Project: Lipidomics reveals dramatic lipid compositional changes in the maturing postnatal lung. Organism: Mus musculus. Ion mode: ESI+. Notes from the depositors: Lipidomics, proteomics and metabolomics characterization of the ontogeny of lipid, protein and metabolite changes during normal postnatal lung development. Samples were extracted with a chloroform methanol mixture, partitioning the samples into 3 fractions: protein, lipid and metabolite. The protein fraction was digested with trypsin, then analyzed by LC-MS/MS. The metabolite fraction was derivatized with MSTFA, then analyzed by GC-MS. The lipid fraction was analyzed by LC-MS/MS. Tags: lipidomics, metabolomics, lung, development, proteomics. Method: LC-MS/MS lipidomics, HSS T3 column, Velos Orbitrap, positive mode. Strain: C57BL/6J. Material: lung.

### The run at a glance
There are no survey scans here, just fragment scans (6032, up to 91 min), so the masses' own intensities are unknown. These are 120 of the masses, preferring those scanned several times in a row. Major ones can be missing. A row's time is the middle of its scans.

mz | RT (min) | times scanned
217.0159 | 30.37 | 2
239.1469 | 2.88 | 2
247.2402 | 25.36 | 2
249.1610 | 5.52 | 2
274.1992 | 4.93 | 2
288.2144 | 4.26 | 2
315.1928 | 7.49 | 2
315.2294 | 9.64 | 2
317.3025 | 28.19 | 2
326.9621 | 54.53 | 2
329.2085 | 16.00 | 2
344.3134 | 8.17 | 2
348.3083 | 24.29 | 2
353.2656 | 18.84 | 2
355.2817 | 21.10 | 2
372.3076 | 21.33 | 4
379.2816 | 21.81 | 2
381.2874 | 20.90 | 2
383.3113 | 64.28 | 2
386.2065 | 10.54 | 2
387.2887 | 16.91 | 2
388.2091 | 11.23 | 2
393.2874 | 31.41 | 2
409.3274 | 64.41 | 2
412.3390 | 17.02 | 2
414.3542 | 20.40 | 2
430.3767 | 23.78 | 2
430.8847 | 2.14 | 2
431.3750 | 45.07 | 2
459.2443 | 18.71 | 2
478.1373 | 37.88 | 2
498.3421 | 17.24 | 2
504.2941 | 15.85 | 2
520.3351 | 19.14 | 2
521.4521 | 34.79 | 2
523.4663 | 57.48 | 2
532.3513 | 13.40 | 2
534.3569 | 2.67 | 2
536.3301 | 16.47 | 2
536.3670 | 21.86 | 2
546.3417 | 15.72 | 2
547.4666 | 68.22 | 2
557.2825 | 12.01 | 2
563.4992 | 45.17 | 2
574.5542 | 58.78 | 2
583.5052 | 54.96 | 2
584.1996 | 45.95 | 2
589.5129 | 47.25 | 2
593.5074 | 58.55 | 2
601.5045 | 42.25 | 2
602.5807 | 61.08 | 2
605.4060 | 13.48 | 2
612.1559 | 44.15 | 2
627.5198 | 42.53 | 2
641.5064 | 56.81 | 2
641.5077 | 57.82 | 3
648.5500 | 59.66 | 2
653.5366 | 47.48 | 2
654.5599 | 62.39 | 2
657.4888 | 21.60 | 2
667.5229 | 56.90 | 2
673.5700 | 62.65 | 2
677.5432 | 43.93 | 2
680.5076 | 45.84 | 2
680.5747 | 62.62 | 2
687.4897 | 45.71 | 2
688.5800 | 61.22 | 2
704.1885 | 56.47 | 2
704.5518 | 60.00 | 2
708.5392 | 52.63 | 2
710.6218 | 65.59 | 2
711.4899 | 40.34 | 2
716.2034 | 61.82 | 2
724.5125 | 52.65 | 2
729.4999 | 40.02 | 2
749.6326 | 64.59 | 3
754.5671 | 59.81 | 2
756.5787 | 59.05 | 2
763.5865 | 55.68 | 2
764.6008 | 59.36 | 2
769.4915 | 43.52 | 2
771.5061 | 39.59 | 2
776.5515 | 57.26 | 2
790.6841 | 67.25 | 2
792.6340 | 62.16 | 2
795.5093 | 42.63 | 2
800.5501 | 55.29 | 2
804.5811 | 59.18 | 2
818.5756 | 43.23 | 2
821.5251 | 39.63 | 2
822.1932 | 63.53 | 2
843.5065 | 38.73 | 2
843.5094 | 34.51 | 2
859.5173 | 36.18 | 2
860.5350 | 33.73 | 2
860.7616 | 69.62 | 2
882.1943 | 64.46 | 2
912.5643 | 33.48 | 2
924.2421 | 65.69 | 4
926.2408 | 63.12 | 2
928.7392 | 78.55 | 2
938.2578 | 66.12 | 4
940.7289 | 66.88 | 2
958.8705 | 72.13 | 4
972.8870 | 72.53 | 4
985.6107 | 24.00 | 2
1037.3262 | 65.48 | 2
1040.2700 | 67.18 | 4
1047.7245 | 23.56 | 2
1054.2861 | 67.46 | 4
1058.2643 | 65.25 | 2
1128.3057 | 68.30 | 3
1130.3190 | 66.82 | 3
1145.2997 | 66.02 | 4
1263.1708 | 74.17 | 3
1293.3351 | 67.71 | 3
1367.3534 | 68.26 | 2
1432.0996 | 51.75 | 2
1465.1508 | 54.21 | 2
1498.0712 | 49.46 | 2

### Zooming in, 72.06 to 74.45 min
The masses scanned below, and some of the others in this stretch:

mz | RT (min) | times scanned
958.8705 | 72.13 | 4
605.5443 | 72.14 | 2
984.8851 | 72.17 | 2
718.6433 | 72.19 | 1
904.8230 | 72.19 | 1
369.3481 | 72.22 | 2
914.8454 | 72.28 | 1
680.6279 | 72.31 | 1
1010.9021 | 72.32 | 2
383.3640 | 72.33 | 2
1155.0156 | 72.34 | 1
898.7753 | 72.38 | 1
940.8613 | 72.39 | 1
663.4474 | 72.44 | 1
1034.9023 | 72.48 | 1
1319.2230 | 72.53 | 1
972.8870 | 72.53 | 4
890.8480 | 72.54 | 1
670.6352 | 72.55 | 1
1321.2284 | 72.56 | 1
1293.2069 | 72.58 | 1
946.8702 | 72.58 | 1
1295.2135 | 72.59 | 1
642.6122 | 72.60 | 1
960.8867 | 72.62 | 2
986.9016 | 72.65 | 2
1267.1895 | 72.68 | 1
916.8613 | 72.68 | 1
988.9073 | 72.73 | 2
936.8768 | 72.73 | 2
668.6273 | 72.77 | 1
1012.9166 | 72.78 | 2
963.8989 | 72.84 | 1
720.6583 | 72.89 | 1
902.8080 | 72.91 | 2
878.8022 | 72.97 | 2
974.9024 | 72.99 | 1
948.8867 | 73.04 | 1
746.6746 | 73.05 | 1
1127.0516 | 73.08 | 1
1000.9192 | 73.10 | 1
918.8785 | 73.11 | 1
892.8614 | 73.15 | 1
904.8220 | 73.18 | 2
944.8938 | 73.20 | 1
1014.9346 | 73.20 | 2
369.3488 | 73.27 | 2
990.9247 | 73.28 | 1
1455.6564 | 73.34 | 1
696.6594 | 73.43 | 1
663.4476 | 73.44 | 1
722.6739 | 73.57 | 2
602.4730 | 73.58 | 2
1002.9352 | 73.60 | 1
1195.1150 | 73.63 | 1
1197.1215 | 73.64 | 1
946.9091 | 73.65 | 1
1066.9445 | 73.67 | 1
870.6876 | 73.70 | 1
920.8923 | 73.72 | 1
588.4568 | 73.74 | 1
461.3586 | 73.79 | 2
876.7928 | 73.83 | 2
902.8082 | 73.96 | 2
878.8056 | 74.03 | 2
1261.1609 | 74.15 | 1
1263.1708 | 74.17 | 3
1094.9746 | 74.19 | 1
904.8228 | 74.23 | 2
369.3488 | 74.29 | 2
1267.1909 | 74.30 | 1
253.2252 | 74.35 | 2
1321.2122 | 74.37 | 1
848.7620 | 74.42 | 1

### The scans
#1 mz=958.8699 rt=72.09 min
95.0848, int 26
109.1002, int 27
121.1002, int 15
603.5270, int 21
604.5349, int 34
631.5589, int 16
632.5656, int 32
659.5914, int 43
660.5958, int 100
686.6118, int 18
Level 3: TG 58:3 | C61H112O6 | [M+NH4]+.
Peak assignments:
- 95.0848 = C7H11+
- 109.1002 = C8H13+
- 121.1002 = C9H13+
- 659.5914 = C43H79O4+

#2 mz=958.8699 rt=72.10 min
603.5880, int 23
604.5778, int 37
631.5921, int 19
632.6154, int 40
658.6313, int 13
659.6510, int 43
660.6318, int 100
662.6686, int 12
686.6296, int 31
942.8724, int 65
Ion formula probably C61H116NO6+.

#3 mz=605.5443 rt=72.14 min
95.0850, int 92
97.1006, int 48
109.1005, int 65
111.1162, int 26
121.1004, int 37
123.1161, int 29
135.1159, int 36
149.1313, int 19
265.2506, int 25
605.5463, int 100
Likely formula C39H74O5 ([M+H-H2O]+, ion C39H73O4+). Class: Glycerolipids.
Peak assignments:
- 95.0850 = C7H11+
- 97.1006 = C7H13+
- 109.1005 = C8H13+
- 111.1162 = C8H15+
- 121.1004 = C9H13+
- 123.1161 = C9H15+
- 135.1159 = C10H15+
- 149.1313 = C11H17+
- 265.2506 = C18H33O+
- 605.5463 = C39H73O4+ (precursor)

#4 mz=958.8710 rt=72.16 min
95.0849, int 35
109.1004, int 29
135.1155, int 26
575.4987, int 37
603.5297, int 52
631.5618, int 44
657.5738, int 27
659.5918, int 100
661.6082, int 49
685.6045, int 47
Lipid: TG 58:3 (C61H112O6, [M+NH4]+). Only the total of carbons and double bonds is known.
Peak assignments:
- 95.0849 = C7H11+
- 109.1004 = C8H13+
- 135.1155 = C10H15+
- 575.4987 = C37H67O4+
- 603.5297 = C39H71O4+
- 631.5618 = C41H75O4+
- 659.5918 = C43H79O4+
- 661.6082 = C43H81O4+

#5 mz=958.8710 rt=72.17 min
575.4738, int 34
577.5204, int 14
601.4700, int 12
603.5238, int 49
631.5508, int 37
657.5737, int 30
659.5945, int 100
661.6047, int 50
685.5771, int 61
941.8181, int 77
Composition C61H116NO6+; not identified further.

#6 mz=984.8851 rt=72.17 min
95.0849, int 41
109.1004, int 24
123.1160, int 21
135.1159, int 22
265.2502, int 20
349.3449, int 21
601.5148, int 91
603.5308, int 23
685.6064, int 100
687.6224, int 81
Lipid: TG 60:4 (C63H114O6, [M+NH4]+). Sum composition; the individual chains are not resolved.
Peak assignments:
- 95.0849 = C7H11+
- 109.1004 = C8H13+
- 123.1160 = C9H15+
- 135.1159 = C10H15+
- 265.2502 = C18H33O+
- 349.3449 = C24H45O+
- 601.5148 = C39H69O4+
- 603.5308 = C39H71O4+
- 685.6064 = C45H81O4+
- 687.6224 = C45H83O4+

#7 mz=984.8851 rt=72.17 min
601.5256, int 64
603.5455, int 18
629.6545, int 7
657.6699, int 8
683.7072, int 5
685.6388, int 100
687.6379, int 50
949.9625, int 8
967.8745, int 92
Ion formula probably C63H118NO6+.

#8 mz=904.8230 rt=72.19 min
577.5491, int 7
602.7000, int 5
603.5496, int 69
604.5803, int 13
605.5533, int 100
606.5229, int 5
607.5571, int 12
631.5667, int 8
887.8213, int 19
Ion formula probably C57H110NO6+.

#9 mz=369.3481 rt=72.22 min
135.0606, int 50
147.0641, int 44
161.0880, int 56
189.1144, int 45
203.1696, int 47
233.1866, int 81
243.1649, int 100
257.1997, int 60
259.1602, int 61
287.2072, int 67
Composition C27H45+; not identified further. This scan alone may not settle the call. Some main peaks are unassigned, so the spectrum may be mixed.

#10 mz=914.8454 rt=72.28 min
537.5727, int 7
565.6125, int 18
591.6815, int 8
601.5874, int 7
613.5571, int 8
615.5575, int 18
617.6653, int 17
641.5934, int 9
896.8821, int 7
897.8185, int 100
Ion formula probably C59H112NO5+.
Peak assignments:
- 601.5874 = C41H77O2+
- 897.8185 = C59H109O5+ (loss of NH3)

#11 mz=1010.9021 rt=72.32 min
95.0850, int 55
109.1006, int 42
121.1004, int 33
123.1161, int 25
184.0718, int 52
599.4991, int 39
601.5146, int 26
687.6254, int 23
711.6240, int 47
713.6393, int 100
Lipid: TG 62:5 (C65H116O6, [M+NH4]+). Sum composition; the individual chains are not resolved.
Peak assignments:
- 95.0850 = C7H11+
- 109.1006 = C8H13+
- 121.1004 = C9H13+
- 123.1161 = C9H15+
- 599.4991 = C39H67O4+
- 601.5146 = C39H69O4+
- 687.6254 = C45H83O4+
- 711.6240 = C47H83O4+
- 713.6393 = C47H85O4+

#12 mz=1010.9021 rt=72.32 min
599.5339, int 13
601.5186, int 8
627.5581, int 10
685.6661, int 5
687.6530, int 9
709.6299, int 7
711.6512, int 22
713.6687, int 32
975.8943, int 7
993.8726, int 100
Ion formula probably C65H120NO6+. This scan alone may not settle the call.

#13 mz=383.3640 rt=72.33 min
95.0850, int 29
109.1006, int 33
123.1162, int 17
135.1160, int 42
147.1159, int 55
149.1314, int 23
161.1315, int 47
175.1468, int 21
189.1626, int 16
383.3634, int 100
Composition C28H47+; not identified further. Class: Steroids and steroid derivatives.
Peak assignments:
- 95.0850 = C7H11+
- 109.1006 = C8H13+
- 123.1162 = C9H15+
- 135.1160 = C10H15+
- 147.1159 = C11H15+
- 149.1314 = C11H17+
- 161.1315 = C12H17+
- 175.1468 = C13H19+
- 189.1626 = C14H21+
- 383.3634 = C28H47+ (precursor)

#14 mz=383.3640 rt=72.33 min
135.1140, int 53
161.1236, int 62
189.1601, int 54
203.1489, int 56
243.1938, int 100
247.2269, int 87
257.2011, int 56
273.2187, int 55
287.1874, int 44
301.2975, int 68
Composition C28H47+; not identified further. This scan alone may not settle the call. Some main peaks are unassigned, so the spectrum may be mixed.

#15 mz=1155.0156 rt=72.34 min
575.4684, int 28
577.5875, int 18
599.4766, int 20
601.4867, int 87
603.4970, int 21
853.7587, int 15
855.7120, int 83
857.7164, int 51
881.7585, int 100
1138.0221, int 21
Ion formula probably C73H136NO8+.

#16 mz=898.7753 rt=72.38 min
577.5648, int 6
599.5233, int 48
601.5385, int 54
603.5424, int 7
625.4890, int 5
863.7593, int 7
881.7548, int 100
Ion formula probably C57H104NO6+.
Peak assignments:
- 577.5648 = C42H73+
- 599.5233 = C39H69NO3+•
- 881.7548 = C57H101O6+ (loss of NH3)

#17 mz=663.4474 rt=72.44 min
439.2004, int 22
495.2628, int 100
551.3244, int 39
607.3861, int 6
[M+H]+, C42H63O4P, CC(C)(C)c1ccc(OP(=O)(Oc2ccc(C(C)(C)C)cc2C(C)(C)C)Oc2ccc(C(C)(C)C)cc2C(C)(C)C)c(C(C)(C)C)c1, Tris(2,4-di-tert-butylphenyl)phosphate [level 2] A positional isomer or stereoisomer could give the same spectrum. Compound class: Organic acids and derivatives > Organic phosphoric acids and derivatives.
Peak assignments:
- 439.2004 = C26H32O4P+
- 495.2628 = C30H40O4P+
- 551.3244 = C34H48O4P+
- 607.3861 = C38H56O4P+ (loss of C4H8)

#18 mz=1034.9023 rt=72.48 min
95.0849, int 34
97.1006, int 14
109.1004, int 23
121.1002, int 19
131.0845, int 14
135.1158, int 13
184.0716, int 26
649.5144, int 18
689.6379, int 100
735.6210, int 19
Ion formula probably C67H120NO6+.
Peak assignments:
- 95.0849 = C7H11+
- 97.1006 = C7H13+
- 109.1004 = C8H13+
- 121.1002 = C9H13+
- 131.0845 = C10H11+
- 135.1158 = C10H15+
- 649.5144 = C43H69O4+
- 689.6379 = C45H85O4+
- 735.6210 = C49H83O4+

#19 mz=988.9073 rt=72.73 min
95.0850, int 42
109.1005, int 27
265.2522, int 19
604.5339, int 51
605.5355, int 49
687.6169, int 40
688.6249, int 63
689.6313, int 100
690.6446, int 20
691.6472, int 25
Composition C63H120NO6+; not identified further. What was isolated is the M+2 isotope of that ion.

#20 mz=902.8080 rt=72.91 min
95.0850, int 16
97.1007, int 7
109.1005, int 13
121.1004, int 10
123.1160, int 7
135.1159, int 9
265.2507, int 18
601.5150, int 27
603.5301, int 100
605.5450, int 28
triacylglycerol; TG 54:3; C57H104O6; [M+NH4]+. Only the total of carbons and double bonds is known.
Peak assignments:
- 95.0850 = C7H11+
- 97.1007 = C7H13+
- 109.1005 = C8H13+
- 121.1004 = C9H13+
- 123.1160 = C9H15+
- 135.1159 = C10H15+
- 265.2507 = C18H33O+
- 601.5150 = C39H69O4+
- 603.5301 = C39H71O4+
- 605.5450 = C39H73O4+

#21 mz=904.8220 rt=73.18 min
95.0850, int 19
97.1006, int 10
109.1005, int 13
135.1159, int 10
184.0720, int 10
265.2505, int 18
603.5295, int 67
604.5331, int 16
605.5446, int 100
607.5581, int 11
Level 3: TG 54:2 | C57H106O6 | [M+NH4]+. Sum composition; the individual chains are not resolved.
Peak assignments:
- 95.0850 = C7H11+
- 97.1006 = C7H13+
- 109.1005 = C8H13+
- 135.1159 = C10H15+
- 265.2505 = C18H33O+
- 603.5295 = C39H71O4+
- 605.5446 = C39H73O4+

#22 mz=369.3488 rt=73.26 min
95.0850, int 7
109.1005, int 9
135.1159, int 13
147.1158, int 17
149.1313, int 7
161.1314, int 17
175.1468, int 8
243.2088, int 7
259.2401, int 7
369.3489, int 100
Composition C27H45+; not identified further. Class: Steroids and steroid derivatives.
Peak assignments:
- 95.0850 = C7H11+
- 109.1005 = C8H13+
- 135.1159 = C10H15+
- 147.1158 = C11H15+
- 149.1313 = C11H17+
- 161.1314 = C12H17+
- 175.1468 = C13H19+
- 243.2088 = C18H27+
- 259.2401 = C19H31+
- 369.3489 = C27H45+ (precursor)

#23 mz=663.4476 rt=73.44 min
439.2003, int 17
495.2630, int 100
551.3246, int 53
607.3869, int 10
C42H63O4P, seen as [M+H]+. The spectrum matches Tris(2,4-di-tert-butylphenyl)phosphate, c1cc(OP(=O)(Oc2ccc(C(C)(C)C)cc2C(C)(C)C)Oc2ccc(C(C)(C)C)cc2C(C)(C)C)c(C(C)(C)C)cc1C(C)(C)C (MSI level 2). Isomers are not excluded. Compound class: Organic acids and derivatives / Organic phosphoric acids and derivatives.
Peak assignments:
- 439.2003 = C26H32O4P+
- 495.2630 = C30H40O4P+
- 551.3246 = C34H48O4P+
- 607.3869 = C38H56O4P+ (loss of C4H8)

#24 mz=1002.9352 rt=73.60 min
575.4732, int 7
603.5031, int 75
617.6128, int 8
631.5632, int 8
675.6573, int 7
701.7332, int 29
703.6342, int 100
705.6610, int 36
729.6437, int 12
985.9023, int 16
Ion formula probably C64H124NO6+. Some main peaks are unassigned, so the spectrum may be mixed.

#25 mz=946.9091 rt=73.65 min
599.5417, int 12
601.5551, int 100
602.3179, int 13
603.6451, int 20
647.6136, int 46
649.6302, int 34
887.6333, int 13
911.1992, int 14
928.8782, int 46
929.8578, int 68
Ion formula probably C61H120NO5+. This scan alone may not settle the call. Some main peaks are unassigned, so the spectrum may be mixed.

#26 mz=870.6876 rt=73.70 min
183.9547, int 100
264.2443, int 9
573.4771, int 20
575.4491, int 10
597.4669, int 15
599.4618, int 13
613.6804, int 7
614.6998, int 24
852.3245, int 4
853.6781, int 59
Ion formula probably C50H97NO8P+.

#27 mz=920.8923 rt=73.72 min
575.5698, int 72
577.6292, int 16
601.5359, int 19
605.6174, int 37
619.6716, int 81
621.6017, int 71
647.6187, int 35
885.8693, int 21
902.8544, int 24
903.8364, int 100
Ion formula probably C59H118NO5+.

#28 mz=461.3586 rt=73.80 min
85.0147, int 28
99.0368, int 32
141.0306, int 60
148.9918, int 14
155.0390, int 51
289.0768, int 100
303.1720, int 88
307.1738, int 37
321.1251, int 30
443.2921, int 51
Ion formula probably C29H49O4+. This scan alone may not settle the call. Some main peaks are unassigned, so the spectrum may be mixed.

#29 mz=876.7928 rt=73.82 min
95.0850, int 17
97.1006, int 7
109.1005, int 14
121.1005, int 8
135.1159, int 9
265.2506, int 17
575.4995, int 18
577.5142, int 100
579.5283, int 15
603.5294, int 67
Lipid: TG 52:2 (C55H102O6, [M+NH4]+). Sum composition; the individual chains are not resolved.
Peak assignments:
- 95.0850 = C7H11+
- 97.1006 = C7H13+
- 109.1005 = C8H13+
- 121.1005 = C9H13+
- 135.1159 = C10H15+
- 265.2506 = C18H33O+
- 575.4995 = C37H67O4+
- 577.5142 = C37H69O4+
- 603.5294 = C39H71O4+

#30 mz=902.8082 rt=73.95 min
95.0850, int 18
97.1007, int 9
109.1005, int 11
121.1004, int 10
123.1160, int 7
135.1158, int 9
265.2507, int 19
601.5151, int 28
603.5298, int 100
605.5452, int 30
Lipid: TG 54:3 (C57H104O6, [M+NH4]+). Sum composition; the individual chains are not resolved.
Peak assignments:
- 95.0850 = C7H11+
- 97.1007 = C7H13+
- 109.1005 = C8H13+
- 121.1004 = C9H13+
- 123.1160 = C9H15+
- 135.1158 = C10H15+
- 265.2507 = C18H33O+
- 601.5151 = C39H69O4+
- 603.5298 = C39H71O4+
- 605.5452 = C39H73O4+

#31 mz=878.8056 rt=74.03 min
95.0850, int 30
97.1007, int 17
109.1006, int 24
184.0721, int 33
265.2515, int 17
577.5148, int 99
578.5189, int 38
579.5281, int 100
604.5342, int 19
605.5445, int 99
Level 3: TG 52:1 | C55H104O6 | [M+NH4]+. Sum composition; the individual chains are not resolved.
Peak assignments:
- 95.0850 = C7H11+
- 97.1007 = C7H13+
- 109.1006 = C8H13+
- 265.2515 = C18H33O+
- 577.5148 = C37H69O4+
- 605.5445 = C39H73O4+

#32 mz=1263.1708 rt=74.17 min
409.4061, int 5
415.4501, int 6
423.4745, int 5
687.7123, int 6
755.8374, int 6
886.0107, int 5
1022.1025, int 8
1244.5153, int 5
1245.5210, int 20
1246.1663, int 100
Ion formula probably C90H152NO+. Another ion of the same compound would help confirm this.

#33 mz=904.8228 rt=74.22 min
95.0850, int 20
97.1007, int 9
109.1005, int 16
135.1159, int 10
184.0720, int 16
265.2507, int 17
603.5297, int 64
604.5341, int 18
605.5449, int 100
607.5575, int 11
Level 3: TG 54:2 | C57H106O6 | [M+NH4]+.
Peak assignments:
- 95.0850 = C7H11+
- 97.1007 = C7H13+
- 109.1005 = C8H13+
- 135.1159 = C10H15+
- 265.2507 = C18H33O+
- 603.5297 = C39H71O4+
- 605.5449 = C39H73O4+

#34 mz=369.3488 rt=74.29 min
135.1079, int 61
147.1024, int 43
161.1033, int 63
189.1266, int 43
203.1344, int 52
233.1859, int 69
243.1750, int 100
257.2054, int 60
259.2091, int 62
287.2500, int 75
Composition C27H45+; not identified further. This scan alone may not settle the call. Some main peaks are unassigned, so the spectrum may be mixed.

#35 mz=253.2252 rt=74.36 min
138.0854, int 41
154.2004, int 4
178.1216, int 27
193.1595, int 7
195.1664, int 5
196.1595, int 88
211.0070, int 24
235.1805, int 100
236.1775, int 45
Composition C15H29N2O+; not identified further. This scan alone may not settle the call. Some main peaks are unassigned, so the spectrum may be mixed.

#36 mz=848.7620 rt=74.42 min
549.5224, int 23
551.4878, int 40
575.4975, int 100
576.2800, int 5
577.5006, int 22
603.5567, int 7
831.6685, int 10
Composition C53H102NO6+; not identified further.
Peak assignments:
- 549.5224 = C36H69O3+
- 575.4975 = C37H67O4+

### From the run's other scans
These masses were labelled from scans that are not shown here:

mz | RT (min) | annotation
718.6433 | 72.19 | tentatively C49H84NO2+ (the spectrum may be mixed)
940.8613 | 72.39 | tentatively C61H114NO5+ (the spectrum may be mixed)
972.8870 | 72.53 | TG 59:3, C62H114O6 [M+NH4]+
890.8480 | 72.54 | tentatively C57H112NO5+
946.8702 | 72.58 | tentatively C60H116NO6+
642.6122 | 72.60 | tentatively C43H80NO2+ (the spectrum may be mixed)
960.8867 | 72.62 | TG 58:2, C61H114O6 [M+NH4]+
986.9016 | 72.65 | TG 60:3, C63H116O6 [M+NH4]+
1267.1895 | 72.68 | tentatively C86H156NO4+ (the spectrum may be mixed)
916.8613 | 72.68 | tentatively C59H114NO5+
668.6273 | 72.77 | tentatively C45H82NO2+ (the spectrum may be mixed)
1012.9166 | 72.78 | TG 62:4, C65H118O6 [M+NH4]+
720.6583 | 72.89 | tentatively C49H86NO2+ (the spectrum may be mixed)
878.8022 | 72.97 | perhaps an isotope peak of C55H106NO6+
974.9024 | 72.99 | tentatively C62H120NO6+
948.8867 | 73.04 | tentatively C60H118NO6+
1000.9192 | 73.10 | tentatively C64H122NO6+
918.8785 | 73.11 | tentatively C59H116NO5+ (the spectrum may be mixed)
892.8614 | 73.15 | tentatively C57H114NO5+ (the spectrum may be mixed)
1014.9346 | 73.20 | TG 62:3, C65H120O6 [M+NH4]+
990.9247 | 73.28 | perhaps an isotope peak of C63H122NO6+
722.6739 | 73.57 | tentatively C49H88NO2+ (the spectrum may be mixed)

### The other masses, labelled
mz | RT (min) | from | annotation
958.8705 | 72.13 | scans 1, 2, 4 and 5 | TG 58:3, C61H112O6 [M+NH4]+
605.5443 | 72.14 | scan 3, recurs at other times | probably C39H74O5 [M+H-H2O]+ (perhaps background, or a peak's tail)
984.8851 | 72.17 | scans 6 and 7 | TG 60:4, C63H114O6 [M+NH4]+
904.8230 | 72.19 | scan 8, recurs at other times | tentatively C57H110NO6+ (perhaps background, or a peak's tail)
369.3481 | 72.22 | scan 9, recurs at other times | probably C27H45+ (the spectrum may be mixed) (perhaps background, or a peak's tail)
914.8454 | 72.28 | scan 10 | tentatively C59H112NO5+
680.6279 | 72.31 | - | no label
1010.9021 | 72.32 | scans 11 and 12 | TG 62:5, C65H116O6 [M+NH4]+
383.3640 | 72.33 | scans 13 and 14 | C28H47+
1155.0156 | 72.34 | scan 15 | tentatively C73H136NO8+
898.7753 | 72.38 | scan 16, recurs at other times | tentatively C57H104NO6+ (perhaps background, or a peak's tail)
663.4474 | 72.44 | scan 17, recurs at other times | putatively Tris(2,4-di-tert-butylphenyl)phosphate, C42H63O4P [M+H]+, usually a lab contaminant (perhaps background, or a peak's tail)
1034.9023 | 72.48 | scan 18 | tentatively C67H120NO6+
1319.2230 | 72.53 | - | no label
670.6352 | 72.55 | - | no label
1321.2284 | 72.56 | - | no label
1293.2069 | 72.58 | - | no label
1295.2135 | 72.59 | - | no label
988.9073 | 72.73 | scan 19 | perhaps an isotope peak of C63H120NO6+
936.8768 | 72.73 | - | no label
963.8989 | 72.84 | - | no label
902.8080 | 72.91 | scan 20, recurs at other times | TG 54:3, C57H104O6 [M+NH4]+ (perhaps background, or a peak's tail)
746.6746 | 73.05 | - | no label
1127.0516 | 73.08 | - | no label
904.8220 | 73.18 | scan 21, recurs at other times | TG 54:2, C57H106O6 [M+NH4]+ (perhaps background, or a peak's tail)
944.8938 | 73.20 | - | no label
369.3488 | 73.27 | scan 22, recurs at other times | C27H45+ (perhaps background, or a peak's tail)
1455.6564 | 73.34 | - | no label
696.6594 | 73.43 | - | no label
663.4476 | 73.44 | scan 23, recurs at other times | putatively Tris(2,4-di-tert-butylphenyl)phosphate, C42H63O4P [M+H]+, usually a lab contaminant (perhaps background, or a peak's tail)
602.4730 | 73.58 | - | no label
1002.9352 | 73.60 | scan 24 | tentatively C64H124NO6+ (the spectrum may be mixed)
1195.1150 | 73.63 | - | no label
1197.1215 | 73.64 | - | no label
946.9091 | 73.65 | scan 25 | tentatively C61H120NO5+ (the spectrum may be mixed)
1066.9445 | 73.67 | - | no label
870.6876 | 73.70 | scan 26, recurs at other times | tentatively C50H97NO8P+ (perhaps background, or a peak's tail)
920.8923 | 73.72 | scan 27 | tentatively C59H118NO5+
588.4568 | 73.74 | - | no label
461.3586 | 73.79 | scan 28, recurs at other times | tentatively C29H49O4+ (the spectrum may be mixed) (perhaps background, or a peak's tail)
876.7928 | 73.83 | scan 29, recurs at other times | TG 52:2, C55H102O6 [M+NH4]+ (perhaps background, or a peak's tail)
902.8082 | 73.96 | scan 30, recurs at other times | TG 54:3, C57H104O6 [M+NH4]+ (perhaps background, or a peak's tail)
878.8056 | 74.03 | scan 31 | TG 52:1, C55H104O6 [M+NH4]+
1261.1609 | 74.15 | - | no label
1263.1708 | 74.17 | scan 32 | tentatively C90H152NO+
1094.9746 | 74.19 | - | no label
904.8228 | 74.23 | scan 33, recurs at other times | TG 54:2, C57H106O6 [M+NH4]+ (perhaps background, or a peak's tail)
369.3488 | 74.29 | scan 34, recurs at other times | probably C27H45+ (the spectrum may be mixed) (perhaps background, or a peak's tail)
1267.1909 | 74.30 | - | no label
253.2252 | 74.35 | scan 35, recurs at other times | probably C15H29N2O+ (the spectrum may be mixed) (perhaps background, or a peak's tail)
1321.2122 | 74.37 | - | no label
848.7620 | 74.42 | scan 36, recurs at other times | C53H102NO6+ (perhaps background, or a peak's tail)